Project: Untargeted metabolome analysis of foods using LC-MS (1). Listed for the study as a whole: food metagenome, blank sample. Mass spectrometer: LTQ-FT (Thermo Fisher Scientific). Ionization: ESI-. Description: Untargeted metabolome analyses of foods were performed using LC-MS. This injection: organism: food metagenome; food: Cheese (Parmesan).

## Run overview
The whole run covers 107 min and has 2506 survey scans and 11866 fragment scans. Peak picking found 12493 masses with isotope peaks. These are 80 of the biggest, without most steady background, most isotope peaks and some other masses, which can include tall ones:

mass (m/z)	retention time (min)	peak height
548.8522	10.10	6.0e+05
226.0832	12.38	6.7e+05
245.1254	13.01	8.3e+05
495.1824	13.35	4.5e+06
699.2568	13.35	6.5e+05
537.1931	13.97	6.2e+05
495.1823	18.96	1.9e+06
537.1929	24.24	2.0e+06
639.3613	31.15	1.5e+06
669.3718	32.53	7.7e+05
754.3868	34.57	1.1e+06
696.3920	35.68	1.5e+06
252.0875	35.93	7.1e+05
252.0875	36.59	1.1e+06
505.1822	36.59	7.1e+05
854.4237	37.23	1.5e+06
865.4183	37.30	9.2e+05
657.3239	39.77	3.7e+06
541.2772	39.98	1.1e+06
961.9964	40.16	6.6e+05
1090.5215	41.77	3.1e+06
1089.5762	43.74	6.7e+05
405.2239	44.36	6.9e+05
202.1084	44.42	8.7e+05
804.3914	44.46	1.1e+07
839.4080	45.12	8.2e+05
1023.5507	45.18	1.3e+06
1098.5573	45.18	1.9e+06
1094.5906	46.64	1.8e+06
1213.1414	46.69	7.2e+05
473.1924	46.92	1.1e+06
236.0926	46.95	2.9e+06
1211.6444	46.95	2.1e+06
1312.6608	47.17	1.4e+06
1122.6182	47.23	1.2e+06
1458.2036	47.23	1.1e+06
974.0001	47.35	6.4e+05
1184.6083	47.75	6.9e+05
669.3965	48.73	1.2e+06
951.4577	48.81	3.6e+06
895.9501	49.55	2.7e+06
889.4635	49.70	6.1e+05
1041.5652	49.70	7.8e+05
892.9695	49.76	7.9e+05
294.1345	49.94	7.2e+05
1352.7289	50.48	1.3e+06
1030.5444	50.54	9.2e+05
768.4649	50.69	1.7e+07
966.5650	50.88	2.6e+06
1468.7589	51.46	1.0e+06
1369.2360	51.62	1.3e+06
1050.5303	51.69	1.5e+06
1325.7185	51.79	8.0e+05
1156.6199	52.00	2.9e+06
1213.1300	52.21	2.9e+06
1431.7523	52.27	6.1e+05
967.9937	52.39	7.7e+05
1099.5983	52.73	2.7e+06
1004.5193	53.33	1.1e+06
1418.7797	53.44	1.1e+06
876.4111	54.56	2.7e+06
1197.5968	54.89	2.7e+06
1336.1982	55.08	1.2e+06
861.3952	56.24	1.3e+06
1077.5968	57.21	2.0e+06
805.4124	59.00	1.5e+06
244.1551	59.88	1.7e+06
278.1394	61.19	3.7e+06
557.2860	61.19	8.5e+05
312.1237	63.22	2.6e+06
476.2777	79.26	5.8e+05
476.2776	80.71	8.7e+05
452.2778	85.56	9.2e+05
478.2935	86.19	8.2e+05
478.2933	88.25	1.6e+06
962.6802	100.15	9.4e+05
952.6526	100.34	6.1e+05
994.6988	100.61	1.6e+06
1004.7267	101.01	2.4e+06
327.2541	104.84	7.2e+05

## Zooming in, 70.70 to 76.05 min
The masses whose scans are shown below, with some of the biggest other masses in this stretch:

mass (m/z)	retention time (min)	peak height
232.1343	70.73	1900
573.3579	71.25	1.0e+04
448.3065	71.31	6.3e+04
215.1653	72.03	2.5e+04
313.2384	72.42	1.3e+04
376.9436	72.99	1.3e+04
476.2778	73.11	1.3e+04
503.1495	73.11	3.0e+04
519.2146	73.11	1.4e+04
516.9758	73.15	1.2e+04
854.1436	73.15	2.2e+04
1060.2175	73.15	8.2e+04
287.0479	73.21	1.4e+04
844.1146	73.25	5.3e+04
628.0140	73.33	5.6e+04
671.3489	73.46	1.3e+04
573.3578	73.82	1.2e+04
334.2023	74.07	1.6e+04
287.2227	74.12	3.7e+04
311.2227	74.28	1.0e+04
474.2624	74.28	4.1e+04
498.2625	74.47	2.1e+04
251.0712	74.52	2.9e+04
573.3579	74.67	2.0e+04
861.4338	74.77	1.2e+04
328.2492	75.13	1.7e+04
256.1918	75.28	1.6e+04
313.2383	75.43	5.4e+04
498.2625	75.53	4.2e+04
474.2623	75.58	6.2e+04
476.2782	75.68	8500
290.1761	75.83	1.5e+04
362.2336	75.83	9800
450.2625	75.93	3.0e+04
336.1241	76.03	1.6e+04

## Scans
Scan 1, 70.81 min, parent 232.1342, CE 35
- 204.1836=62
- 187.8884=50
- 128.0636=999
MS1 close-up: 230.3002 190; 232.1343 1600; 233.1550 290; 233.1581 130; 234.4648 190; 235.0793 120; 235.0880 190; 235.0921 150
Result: Best ion formula, uncertain: C14H18NO2-. Confidence 0.66.

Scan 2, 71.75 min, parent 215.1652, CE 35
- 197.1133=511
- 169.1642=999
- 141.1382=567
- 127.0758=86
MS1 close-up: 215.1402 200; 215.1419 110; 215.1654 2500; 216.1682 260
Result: Best ion formula, uncertain: C12H23O3-. Some main peaks are unassigned, so the spectrum may be mixed.

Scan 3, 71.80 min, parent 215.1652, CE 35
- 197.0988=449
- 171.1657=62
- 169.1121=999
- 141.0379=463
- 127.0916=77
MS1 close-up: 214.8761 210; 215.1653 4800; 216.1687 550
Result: Best ion formula, uncertain: C12H23O3-. This scan alone may not settle the call. Some main peaks are unassigned, so the spectrum may be mixed.

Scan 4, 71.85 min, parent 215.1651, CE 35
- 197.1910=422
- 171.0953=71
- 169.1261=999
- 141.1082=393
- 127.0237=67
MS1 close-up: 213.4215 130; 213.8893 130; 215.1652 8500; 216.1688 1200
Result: Best ion formula, uncertain: C12H23O3-. This scan alone may not settle the call. Some main peaks are unassigned, so the spectrum may be mixed.

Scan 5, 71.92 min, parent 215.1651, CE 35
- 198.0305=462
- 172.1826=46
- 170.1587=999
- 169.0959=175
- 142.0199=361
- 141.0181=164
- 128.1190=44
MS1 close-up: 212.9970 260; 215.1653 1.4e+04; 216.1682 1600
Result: Best ion formula, uncertain: C12H23O3-. Some main peaks are unassigned, so the spectrum may be mixed.

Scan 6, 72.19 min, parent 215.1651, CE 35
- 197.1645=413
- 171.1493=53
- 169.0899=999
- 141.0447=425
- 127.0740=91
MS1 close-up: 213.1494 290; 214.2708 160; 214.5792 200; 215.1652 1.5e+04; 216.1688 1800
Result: Best ion formula, uncertain: C12H23O3-. Some main peaks are unassigned, so the spectrum may be mixed.

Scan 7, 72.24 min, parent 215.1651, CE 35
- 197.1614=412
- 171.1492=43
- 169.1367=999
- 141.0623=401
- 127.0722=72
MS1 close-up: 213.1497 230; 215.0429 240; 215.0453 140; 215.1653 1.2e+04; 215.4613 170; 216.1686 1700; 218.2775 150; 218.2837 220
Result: Best ion formula, uncertain: C12H23O3-. Some main peaks are unassigned, so the spectrum may be mixed.

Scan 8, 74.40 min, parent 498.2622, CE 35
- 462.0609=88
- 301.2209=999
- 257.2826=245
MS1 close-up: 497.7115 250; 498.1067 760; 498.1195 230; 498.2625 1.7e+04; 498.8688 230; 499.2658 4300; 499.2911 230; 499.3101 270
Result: Best ion formula, uncertain: C25H41NO7P-.

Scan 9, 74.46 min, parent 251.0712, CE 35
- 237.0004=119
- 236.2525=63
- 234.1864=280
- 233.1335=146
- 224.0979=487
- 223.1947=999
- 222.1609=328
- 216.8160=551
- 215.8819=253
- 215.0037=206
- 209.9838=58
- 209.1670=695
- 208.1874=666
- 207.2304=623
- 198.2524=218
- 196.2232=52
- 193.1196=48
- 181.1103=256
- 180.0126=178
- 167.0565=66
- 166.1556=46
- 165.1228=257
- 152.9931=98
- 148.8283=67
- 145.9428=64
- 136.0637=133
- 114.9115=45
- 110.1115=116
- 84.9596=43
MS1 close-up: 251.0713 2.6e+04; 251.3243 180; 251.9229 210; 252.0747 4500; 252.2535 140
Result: Best ion formula, uncertain: C16H11O3-. This scan alone may not settle the call. Some main peaks are unassigned, so the spectrum may be mixed.

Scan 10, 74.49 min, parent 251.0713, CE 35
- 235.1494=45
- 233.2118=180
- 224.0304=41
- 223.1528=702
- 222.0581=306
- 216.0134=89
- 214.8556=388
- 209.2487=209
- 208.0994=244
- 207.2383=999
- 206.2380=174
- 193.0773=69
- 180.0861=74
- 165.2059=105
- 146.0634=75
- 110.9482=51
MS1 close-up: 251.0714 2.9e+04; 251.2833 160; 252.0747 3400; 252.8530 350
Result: Best ion formula, uncertain: C16H11O3-. This scan alone may not settle the call.

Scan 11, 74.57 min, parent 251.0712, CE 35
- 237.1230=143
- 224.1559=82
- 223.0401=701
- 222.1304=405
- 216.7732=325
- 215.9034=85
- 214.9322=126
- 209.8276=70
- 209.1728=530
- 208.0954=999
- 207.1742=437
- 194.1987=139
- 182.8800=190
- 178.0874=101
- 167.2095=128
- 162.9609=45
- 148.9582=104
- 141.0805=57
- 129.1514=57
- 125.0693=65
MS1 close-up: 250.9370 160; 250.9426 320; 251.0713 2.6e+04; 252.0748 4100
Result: Best ion formula, uncertain: C16H11O3-. This scan alone may not settle the call.

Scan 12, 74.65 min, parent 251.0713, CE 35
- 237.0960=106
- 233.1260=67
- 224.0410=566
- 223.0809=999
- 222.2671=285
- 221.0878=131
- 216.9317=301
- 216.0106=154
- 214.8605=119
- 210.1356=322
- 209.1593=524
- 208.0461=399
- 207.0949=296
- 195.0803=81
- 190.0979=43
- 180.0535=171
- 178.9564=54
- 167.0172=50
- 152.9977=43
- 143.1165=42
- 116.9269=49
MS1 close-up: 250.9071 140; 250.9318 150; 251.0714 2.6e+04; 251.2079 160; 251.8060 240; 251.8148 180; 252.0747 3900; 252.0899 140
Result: Best ion formula, uncertain: C16H11O3-. Some main peaks are unassigned, so the spectrum may be mixed.

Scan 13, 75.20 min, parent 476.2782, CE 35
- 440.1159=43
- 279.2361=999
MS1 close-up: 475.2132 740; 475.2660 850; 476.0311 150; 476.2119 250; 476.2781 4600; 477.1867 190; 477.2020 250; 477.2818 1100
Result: Best ion formula, uncertain: C23H43NO7P-.

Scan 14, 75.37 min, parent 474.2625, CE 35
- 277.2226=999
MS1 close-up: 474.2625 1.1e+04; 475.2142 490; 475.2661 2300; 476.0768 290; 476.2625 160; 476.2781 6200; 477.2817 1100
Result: Best ion formula, uncertain: C23H41NO7P-.

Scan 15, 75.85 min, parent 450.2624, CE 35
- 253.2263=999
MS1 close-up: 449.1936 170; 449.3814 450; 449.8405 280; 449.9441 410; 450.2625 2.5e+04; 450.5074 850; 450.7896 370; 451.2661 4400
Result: Best ion formula, uncertain: C21H41NO7P-. This scan alone may not settle the call.

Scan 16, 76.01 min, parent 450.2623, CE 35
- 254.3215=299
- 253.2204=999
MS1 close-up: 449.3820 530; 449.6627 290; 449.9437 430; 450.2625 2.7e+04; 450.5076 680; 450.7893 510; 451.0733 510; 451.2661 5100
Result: Best ion formula, uncertain: C21H41NO7P-. Some main peaks are unassigned, so the spectrum may be mixed.

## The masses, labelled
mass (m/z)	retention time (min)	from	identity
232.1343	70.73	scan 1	tentatively C14H18NO2-
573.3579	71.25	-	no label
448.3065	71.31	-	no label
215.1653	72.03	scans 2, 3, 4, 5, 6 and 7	tentatively C12H23O3- (the spectrum may be mixed)
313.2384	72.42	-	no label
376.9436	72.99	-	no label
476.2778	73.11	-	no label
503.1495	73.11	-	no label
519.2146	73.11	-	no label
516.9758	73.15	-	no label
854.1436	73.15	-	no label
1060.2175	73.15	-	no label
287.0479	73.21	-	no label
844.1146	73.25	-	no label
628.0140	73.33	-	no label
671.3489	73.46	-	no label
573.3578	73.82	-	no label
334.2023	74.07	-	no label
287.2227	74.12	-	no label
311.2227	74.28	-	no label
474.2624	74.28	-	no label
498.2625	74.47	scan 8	tentatively C25H41NO7P-
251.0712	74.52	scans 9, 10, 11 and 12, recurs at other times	tentatively C16H11O3- (the spectrum may be mixed) (perhaps background, or a peak's tail)
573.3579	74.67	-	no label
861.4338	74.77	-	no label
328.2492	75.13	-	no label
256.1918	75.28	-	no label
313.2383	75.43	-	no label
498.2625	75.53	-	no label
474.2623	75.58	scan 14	tentatively C23H41NO7P-
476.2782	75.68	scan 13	tentatively C23H43NO7P-
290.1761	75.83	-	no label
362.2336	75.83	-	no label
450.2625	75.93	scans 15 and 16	tentatively C21H41NO7P-
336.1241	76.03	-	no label